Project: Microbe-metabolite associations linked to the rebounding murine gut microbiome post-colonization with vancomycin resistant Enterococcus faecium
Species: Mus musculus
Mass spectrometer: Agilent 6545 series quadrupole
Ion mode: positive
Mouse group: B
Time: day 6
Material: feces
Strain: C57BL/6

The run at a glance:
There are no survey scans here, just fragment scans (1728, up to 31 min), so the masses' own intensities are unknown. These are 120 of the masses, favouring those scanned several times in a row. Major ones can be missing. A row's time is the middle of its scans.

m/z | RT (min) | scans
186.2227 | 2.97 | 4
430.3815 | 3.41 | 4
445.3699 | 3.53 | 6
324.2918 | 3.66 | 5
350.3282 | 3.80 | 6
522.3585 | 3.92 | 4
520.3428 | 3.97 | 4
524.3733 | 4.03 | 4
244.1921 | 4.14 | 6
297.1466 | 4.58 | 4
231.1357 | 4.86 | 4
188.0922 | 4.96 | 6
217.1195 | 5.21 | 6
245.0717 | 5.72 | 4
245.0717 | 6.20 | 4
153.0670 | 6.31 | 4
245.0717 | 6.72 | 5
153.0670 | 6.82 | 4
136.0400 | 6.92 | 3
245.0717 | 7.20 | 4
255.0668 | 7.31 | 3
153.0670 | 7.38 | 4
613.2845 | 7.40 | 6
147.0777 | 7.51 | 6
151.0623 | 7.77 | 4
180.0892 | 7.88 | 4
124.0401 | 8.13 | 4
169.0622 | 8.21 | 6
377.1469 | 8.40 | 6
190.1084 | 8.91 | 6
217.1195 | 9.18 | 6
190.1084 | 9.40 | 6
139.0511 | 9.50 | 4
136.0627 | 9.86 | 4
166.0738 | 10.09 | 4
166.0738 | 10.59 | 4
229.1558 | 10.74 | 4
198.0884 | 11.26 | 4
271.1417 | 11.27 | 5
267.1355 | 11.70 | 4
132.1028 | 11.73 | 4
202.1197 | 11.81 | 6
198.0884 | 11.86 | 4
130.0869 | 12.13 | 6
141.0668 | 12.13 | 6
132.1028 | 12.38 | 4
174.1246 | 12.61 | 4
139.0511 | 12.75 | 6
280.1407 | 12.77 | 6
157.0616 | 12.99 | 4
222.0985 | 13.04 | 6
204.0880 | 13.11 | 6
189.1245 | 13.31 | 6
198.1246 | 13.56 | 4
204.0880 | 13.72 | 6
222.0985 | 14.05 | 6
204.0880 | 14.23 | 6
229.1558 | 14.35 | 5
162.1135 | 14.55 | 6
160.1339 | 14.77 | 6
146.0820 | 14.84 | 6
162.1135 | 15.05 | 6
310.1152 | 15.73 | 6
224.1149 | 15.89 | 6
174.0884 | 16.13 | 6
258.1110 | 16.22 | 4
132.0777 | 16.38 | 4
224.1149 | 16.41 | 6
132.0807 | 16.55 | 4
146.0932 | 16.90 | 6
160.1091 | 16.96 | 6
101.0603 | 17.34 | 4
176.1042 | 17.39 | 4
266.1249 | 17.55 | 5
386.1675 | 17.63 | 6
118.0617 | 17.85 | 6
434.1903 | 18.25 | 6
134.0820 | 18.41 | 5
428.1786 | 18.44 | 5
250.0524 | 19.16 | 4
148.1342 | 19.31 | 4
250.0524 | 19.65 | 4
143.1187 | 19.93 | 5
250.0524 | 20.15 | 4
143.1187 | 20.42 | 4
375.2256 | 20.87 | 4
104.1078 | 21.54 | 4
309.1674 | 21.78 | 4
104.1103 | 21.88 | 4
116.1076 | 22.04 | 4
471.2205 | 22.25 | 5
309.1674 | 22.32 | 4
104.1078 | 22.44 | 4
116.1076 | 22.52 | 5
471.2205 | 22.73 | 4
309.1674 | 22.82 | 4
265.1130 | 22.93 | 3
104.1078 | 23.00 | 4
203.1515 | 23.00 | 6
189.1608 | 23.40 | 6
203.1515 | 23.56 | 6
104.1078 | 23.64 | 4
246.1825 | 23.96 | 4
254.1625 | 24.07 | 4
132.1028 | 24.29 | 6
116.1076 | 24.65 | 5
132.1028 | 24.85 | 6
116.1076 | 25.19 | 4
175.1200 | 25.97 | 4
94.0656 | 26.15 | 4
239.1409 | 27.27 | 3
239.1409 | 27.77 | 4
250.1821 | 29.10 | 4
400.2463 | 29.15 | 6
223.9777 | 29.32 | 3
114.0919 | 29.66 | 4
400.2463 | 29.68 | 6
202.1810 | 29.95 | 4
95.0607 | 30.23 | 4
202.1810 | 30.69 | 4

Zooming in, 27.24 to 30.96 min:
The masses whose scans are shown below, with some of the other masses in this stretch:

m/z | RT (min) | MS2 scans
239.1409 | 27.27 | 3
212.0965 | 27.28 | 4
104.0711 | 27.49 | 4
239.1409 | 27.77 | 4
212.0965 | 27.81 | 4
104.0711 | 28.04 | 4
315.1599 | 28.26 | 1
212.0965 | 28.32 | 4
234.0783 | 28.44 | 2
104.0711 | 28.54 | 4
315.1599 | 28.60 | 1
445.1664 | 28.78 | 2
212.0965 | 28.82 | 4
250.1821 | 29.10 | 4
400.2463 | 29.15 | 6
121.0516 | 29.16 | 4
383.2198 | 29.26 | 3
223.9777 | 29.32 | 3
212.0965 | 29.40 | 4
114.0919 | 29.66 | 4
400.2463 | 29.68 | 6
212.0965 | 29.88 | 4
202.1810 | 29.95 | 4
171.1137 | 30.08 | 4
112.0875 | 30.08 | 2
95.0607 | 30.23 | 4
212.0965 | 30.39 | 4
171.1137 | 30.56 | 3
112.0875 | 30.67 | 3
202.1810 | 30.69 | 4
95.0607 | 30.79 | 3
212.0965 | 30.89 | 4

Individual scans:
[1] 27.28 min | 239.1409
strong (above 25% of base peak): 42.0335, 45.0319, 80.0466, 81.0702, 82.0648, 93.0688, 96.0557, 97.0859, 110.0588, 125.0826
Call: Tentative composition C12H19N2O3+. This scan alone may not settle the call. (p = 0.77).
Possible structures for C12H18N2O3 [M+H]+ (probability):
3-(1,2-oxazol-5-ylmethoxy)-1-oxa-8-azaspiro[4.5]decane, c1cc(COC2COC3(CCNCC3)C2)on1 (6%)
5-cyclohexyl-1,3-dimethyl-1,3-diazinane-2,4,6-trione, CN1C(=O)C(C2CCCCC2)C(=O)N(C)C1=O (4%)
other (90%)
Peak formulas, by exact mass:
42.0335 C2H4N+ (loss of C10H15NO3)
81.0702 C6H9+ (loss of C6H10N2O3)
82.0648 C5H8N+ (loss of C7H11NO3)
93.0688 C7H9+ (loss of C5H10N2O3)

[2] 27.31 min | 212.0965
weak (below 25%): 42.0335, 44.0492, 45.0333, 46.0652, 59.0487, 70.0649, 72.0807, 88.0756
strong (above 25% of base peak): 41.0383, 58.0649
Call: [M]+ of C7H18NO4S, probably C[N+](C)(CCO)CCCS(=O)(=O)[O-]. (p = 0.81). Class: Organic sulfonic acids and derivatives.
Possible structures for C7H17NO4S [M]+ (probability):
C[N+](C)(CCO)CCCS(=O)(=O)[O-] (81%)
other (19%)
Peak formulas, by exact mass:
41.0383 C3H5+
42.0335 C2H4N+
44.0492 C2H6N+ (loss of C5H12O4S)
45.0333 C2H5O+ (loss of C5H13NO3S)
46.0652 C2H8N+ (loss of C5H10O4S)
58.0649 C3H8N+ dimethyliminium
59.0487 C3H7O+ (loss of C4H11NO3S)
70.0649 C4H8N+
72.0807 C4H10N+ (loss of C3H8O4S)
88.0756 C4H10NO+ (loss of C3H8O3S)

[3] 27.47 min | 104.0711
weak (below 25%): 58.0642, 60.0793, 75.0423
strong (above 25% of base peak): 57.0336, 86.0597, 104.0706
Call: [M+H]+ of C4H9NO2; a weak lead is 3-aminoisobutanoic acid, CC(CN)C(=O)O or something close to it. (p = 0.69).
Possible structures for C4H9NO2 [M+H]+ (probability):
3-aminoisobutanoic acid, CC(CN)C(=O)O (39%)
other (61%)
Peak formulas, by exact mass:
57.0336 C3H5O+ (loss of CH5NO)
58.0642 C3H8N+ (loss of CH2O2)
86.0597 C4H8NO+ (loss of H2O)
104.0706 C4H10NO2+ precursor

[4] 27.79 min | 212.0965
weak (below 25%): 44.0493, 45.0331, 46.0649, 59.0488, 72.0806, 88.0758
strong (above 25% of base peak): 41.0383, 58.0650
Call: [M]+ of C7H18NO4S, probably C[N+](C)(CCO)CCCS(=O)(=O)[O-]. (p = 0.81).
Possible structures for C7H17NO4S [M]+ (probability):
C[N+](C)(CCO)CCCS(=O)(=O)[O-] (81%)
other (19%)
Peak formulas, by exact mass:
41.0383 C3H5+
44.0493 C2H6N+ (loss of C5H12O4S)
45.0331 C2H5O+ (loss of C5H13NO3S)
46.0649 C2H8N+ (loss of C5H10O4S)
58.0650 C3H8N+ dimethyliminium
59.0488 C3H7O+ (loss of C4H11NO3S)
72.0806 C4H10N+ (loss of C3H8O4S)
88.0758 C4H10NO+ (loss of C3H8O3S)

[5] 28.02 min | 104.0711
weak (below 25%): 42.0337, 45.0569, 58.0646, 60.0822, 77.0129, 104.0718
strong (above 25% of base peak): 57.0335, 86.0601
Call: [M+H]+ of C4H9NO2; a weak lead is 3-aminoisobutanoic acid, CC(CN)C(=O)O or something close to it. (p = 0.68).
Possible structures for C4H9NO2 [M+H]+ (probability):
3-aminoisobutanoic acid, CC(CN)C(=O)O (39%)
other (61%)
Peak formulas, by exact mass:
42.0337 C2H4N+ (loss of C2H6O2)
57.0335 C3H5O+ (loss of CH5NO)
58.0646 C3H8N+ (loss of CH2O2)
86.0601 C4H8NO+ (loss of H2O)

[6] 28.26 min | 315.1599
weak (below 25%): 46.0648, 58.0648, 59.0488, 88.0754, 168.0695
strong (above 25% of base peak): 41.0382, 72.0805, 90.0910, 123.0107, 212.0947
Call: Low-mass fragments fit 90.0910 C4H12NO+, 88.0754 C4H10NO+, 72.0805 C4H10N+, 59.0488 C3H7O+, 58.0648 C3H8N+, 46.0648 C2H8N+, 41.0382 C3H5+. Formula: undetermined. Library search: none.

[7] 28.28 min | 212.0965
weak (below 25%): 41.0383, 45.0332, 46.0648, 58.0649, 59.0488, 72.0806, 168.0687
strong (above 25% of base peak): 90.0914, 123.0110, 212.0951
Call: The ion is C7H18NO4S+. (p = 1.00). Class: Organic sulfonic acids and derivatives.
Peak formulas, by exact mass:
41.0383 C3H5+
45.0332 C2H5O+ (loss of C5H13NO3S)
46.0648 C2H8N+ (loss of C5H10O4S)
58.0649 C3H8N+ (loss of C4H10O4S)
59.0488 C3H7O+ (loss of C4H11NO3S)
72.0806 C4H10N+ (loss of C3H8O4S)
90.0914 C4H12NO+ (loss of C3H6O3S)
123.0110 C3H7O3S+ (loss of C4H11NO)
168.0687 C5H14NO3S+ (loss of C2H4O)
212.0951 C7H18NO4S+ precursor

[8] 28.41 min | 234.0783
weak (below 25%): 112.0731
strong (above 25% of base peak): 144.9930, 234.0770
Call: Ion C7H17NNaO4S+, likely [M+Na]+ of C7H17NO4S; structure open. (p = 0.88). Class: Organic sulfonic acids and derivatives.
Possible structures for C7H17NO4S [M+Na]+ (probability):
C[N+](C)(CCO)CCCS(=O)(=O)[O-] (33%)
other (67%)
Peak formulas, by exact mass:
112.0731 C4H11NNaO+ (loss of C3H6O3S)
144.9930 C3H6NaO3S+ (loss of C4H11NO)
234.0770 C7H17NNaO4S+ precursor

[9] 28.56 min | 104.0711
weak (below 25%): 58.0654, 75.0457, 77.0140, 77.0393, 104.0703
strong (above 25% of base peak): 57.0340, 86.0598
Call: [M+H]+ of C4H9NO2; a weak lead is 3-aminoisobutanoic acid, CC(CN)C(=O)O or something close to it. (p = 0.69).
Possible structures for C4H9NO2 [M+H]+ (probability):
3-aminoisobutanoic acid, CC(CN)C(=O)O (39%)
other (61%)
Peak formulas, by exact mass:
57.0340 C3H5O+ (loss of CH5NO)
58.0654 C3H8N+ (loss of CH2O2)
86.0598 C4H8NO+ (loss of H2O)
104.0703 C4H10NO2+ precursor

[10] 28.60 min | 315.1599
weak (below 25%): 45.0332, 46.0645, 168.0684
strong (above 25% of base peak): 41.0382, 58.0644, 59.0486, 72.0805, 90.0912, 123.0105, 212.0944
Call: Low-mass fragments fit 90.0912 C4H12NO+, 72.0805 C4H10N+, 59.0486 C3H7O+, 45.0332 C2H5O+, 41.0382 C3H5+. Formula: undetermined. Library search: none.

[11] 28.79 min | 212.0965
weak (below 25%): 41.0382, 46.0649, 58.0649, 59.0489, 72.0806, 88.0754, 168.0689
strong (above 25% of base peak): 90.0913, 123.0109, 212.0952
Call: The ion is C7H18NO4S+. (p = 1.00).
Peak formulas, by exact mass:
41.0382 C3H5+
46.0649 C2H8N+ (loss of C5H10O4S)
58.0649 C3H8N+ (loss of C4H10O4S)
59.0489 C3H7O+ (loss of C4H11NO3S)
72.0806 C4H10N+ (loss of C3H8O4S)
88.0754 C4H10NO+ (loss of C3H8O3S)
90.0913 C4H12NO+ (loss of C3H6O3S)
123.0109 C3H7O3S+ (loss of C4H11NO)
168.0689 C5H14NO3S+ (loss of C2H4O)
212.0952 C7H18NO4S+ precursor

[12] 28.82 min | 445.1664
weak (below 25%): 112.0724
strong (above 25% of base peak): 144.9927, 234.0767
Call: Tentative composition C14H34N2NaO8S2+. (p = 0.69).
Peak formulas, by exact mass:
112.0724 C4H11NNaO+

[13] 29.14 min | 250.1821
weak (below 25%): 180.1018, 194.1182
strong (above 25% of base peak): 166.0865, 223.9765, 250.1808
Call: Tentative composition C15H24NO2+. Much of the strong signal is not assigned to this ion.

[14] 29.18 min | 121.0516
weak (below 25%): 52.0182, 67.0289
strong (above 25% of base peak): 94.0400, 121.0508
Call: [M+H]+ of C5H4N4, probably Purine, c1ncc2nc[nH]c2n1. (p = 0.86).
Possible structures for C5H4N4 [M+H]+ (probability):
Purine, c1ncc2nc[nH]c2n1 (86%)
other (14%)
Peak formulas, by exact mass:
52.0182 C3H2N+ (loss of C2H3N3)
67.0289 C3H3N2+ (loss of C2H2N2)
94.0400 C4H4N3+ (loss of HCN)
121.0508 C5H5N4+ precursor

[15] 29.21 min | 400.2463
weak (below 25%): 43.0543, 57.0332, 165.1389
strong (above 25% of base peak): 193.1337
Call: Ion C19H34N3O6+, likely [M+NH4]+ of C19H30N2O6; structure open. This scan alone may not settle the call. (p = 0.86).
Peak formulas, by exact mass:
43.0543 C3H7+
57.0332 C3H5O+
165.1389 C10H17N2+
193.1337 C11H17N2O+

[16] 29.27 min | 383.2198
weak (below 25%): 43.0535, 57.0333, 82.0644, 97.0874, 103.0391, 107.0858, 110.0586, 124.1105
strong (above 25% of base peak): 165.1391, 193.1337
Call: Ion C19H31N2O6+, likely [M+H]+ of C19H30N2O6; structure open. (p = 0.84). Class: Carboxylic acids and derivatives. This scan alone may not settle the call.
Peak formulas, by exact mass:
43.0535 C3H7+
57.0333 C3H5O+
82.0644 C5H8N+
103.0391 C4H7O3+
107.0858 C8H11+
165.1391 C10H17N2+
193.1337 C11H17N2O+ (loss of C8H14O5)

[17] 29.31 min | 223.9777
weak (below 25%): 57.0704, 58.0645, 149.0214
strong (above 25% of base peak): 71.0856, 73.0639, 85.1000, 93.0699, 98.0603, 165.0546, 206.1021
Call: Formula: undetermined. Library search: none.

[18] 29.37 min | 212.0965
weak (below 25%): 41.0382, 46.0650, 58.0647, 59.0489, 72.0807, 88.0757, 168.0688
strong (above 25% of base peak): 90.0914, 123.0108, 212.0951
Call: The ion is C7H18NO4S+. (p = 1.00). Class: Organic sulfonic acids and derivatives.
Peak formulas, by exact mass:
41.0382 C3H5+
46.0650 C2H8N+ (loss of C5H10O4S)
58.0647 C3H8N+ (loss of C4H10O4S)
59.0489 C3H7O+ (loss of C4H11NO3S)
72.0807 C4H10N+ (loss of C3H8O4S)
88.0757 C4H10NO+ (loss of C3H8O3S)
90.0914 C4H12NO+ (loss of C3H6O3S)
123.0108 C3H7O3S+ (loss of C4H11NO)
168.0688 C5H14NO3S+ (loss of C2H4O)
212.0951 C7H18NO4S+ precursor

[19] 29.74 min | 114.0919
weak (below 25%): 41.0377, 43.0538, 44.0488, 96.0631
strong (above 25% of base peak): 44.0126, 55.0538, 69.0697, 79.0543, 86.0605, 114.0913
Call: [M+H]+ of C6H11NO, probably Caprolactam, OC1=NCCCCC1. (p = 0.80).
Possible structures for C6H11NO [M+H]+ (probability):
Caprolactam, OC1=NCCCCC1 (80%)
4-methylpiperidin-2-one, CC1CCNC(=O)C1 (8%)
Cyclohexanone oxime, ON=C1CCCCC1 (4%)
other (8%)
Peak formulas, by exact mass:
41.0377 C3H5+ (loss of C3H7NO)
43.0538 C3H7+ (loss of C3H5NO)
44.0126 CH2NO+ (loss of C5H10)
44.0488 C2H6N+ (loss of C4H6O)
55.0538 C4H7+ (loss of C2H5NO)
69.0697 C5H9+ (loss of CH3NO)
79.0543 C6H7+ (loss of H2O + NH3)
86.0605 C4H8NO+ (loss of C2H4)
114.0913 C6H12NO+ precursor

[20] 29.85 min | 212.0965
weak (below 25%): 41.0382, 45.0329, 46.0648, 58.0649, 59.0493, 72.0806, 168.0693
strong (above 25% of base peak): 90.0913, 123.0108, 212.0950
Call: The ion is C7H18NO4S+. (p = 1.00). Class: Organic sulfonic acids and derivatives.
Peak formulas, by exact mass:
41.0382 C3H5+
45.0329 C2H5O+ (loss of C5H13NO3S)
46.0648 C2H8N+ (loss of C5H10O4S)
58.0649 C3H8N+ (loss of C4H10O4S)
59.0493 C3H7O+ (loss of C4H11NO3S)
72.0806 C4H10N+ (loss of C3H8O4S)
90.0913 C4H12NO+ (loss of C3H6O3S)
123.0108 C3H7O3S+ (loss of C4H11NO)
168.0693 C5H14NO3S+ (loss of C2H4O)
212.0950 C7H18NO4S+ precursor

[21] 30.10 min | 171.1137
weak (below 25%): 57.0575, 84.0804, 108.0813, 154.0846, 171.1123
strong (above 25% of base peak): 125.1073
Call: Ion C8H15N2O2+, likely [M+H]+ of C8H14N2O2; structure open. (p = 0.89). Class: Carboxylic acids and derivatives.
Peak formulas, by exact mass:
84.0804 C5H10N+ (loss of C3H5NO2)
108.0813 C7H10N+ (loss of CH5NO2)
125.1073 C7H13N2+ (loss of CH2O2)
171.1123 C8H15N2O2+ precursor

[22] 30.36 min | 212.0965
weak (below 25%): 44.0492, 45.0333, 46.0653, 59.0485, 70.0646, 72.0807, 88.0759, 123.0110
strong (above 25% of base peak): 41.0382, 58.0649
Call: [M]+ of C7H18NO4S, probably C[N+](C)(CCO)CCCS(=O)(=O)[O-]. (p = 0.81). Class: Organic sulfonic acids and derivatives.
Possible structures for C7H17NO4S [M]+ (probability):
C[N+](C)(CCO)CCCS(=O)(=O)[O-] (81%)
other (19%)
Peak formulas, by exact mass:
41.0382 C3H5+
44.0492 C2H6N+ (loss of C5H12O4S)
45.0333 C2H5O+ (loss of C5H13NO3S)
46.0653 C2H8N+ (loss of C5H10O4S)
58.0649 C3H8N+ dimethyliminium
59.0485 C3H7O+ (loss of C4H11NO3S)
70.0646 C4H8N+
72.0807 C4H10N+ (loss of C3H8O4S)
88.0759 C4H10NO+ (loss of C3H8O3S)
123.0110 C3H7O3S+ (loss of C4H11NO)

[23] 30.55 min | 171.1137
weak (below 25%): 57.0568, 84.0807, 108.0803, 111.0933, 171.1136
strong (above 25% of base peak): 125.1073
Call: Ion C8H15N2O2+, likely [M+H]+ of C8H14N2O2; structure open. (p = 0.88).
Peak formulas, by exact mass:
84.0807 C5H10N+ (loss of C3H5NO2)
108.0803 C7H10N+ (loss of CH5NO2)
125.1073 C7H13N2+ (loss of CH2O2)
171.1136 C8H15N2O2+ precursor

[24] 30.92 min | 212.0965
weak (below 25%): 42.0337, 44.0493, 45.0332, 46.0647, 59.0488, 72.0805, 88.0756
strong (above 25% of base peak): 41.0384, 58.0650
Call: [M]+ of C7H18NO4S, probably C[N+](C)(CCO)CCCS(=O)(=O)[O-]. (p = 0.81). Class: Organic sulfonic acids and derivatives.
Possible structures for C7H17NO4S [M]+ (probability):
C[N+](C)(CCO)CCCS(=O)(=O)[O-] (81%)
other (19%)
Peak formulas, by exact mass:
41.0384 C3H5+
42.0337 C2H4N+
44.0493 C2H6N+ (loss of C5H12O4S)
45.0332 C2H5O+ (loss of C5H13NO3S)
46.0647 C2H8N+ (loss of C5H10O4S)
58.0650 C3H8N+ dimethyliminium
59.0488 C3H7O+ (loss of C4H11NO3S)
72.0805 C4H10N+ (loss of C3H8O4S)
88.0756 C4H10NO+ (loss of C3H8O3S)

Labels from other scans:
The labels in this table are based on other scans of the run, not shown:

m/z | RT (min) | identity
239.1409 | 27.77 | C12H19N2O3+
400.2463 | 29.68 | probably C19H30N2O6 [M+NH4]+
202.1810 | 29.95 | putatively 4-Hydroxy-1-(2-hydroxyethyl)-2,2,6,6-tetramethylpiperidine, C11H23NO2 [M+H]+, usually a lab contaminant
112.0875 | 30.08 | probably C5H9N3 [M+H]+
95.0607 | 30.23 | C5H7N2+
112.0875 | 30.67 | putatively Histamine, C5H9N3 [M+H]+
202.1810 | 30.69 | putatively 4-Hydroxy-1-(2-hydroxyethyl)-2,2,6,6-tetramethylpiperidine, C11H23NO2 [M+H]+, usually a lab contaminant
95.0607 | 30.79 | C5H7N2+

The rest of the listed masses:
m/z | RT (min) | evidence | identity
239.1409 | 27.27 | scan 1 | tentatively C12H19N2O3+
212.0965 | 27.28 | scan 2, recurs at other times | likely C[N+](C)(CCO)CCCS(=O)(=O)[O-], C7H18NO4S [M]+, usually a lab contaminant (perhaps background, or a peak's tail)
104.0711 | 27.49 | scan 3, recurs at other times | tentatively 3-aminoisobutanoic acid or an isomer, C4H9NO2 [M+H]+ (perhaps background, or a peak's tail)
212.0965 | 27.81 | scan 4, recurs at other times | likely C[N+](C)(CCO)CCCS(=O)(=O)[O-], C7H18NO4S [M]+, usually a lab contaminant (perhaps background, or a peak's tail)
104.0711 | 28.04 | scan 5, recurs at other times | tentatively 3-aminoisobutanoic acid or an isomer, C4H9NO2 [M+H]+ (perhaps background, or a peak's tail)
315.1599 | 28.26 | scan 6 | not assigned
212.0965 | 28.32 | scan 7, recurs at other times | C7H18NO4S+ (perhaps background, or a peak's tail)
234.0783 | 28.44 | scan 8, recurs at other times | probably C7H17NO4S [M+Na]+ (perhaps background, or a peak's tail)
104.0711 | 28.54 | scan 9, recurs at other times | tentatively 3-aminoisobutanoic acid or an isomer, C4H9NO2 [M+H]+ (perhaps background, or a peak's tail)
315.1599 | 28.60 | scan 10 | not assigned
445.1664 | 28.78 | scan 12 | tentatively C14H34N2NaO8S2+
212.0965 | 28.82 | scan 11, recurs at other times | C7H18NO4S+ (perhaps background, or a peak's tail)
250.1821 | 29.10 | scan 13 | tentatively C15H24NO2+ (the spectrum may be mixed)
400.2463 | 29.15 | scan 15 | probably C19H30N2O6 [M+NH4]+
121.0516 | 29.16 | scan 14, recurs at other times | likely Purine, C5H4N4 [M+H]+ (perhaps background, or a peak's tail)
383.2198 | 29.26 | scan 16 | probably C19H30N2O6 [M+H]+
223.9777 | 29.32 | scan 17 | not assigned
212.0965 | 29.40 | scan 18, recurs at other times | C7H18NO4S+ (perhaps background, or a peak's tail)
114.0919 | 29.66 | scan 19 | likely Caprolactam, C6H11NO [M+H]+, usually a lab contaminant
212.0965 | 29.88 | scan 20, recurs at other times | C7H18NO4S+ (perhaps background, or a peak's tail)
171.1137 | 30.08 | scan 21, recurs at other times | probably C8H14N2O2 [M+H]+ (perhaps background, or a peak's tail)
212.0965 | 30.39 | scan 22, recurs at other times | likely C[N+](C)(CCO)CCCS(=O)(=O)[O-], C7H18NO4S [M]+, usually a lab contaminant (perhaps background, or a peak's tail)
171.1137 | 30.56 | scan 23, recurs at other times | probably C8H14N2O2 [M+H]+ (perhaps background, or a peak's tail)
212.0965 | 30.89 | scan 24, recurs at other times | likely C[N+](C)(CCO)CCCS(=O)(=O)[O-], C7H18NO4S [M]+, usually a lab contaminant (perhaps background, or a peak's tail)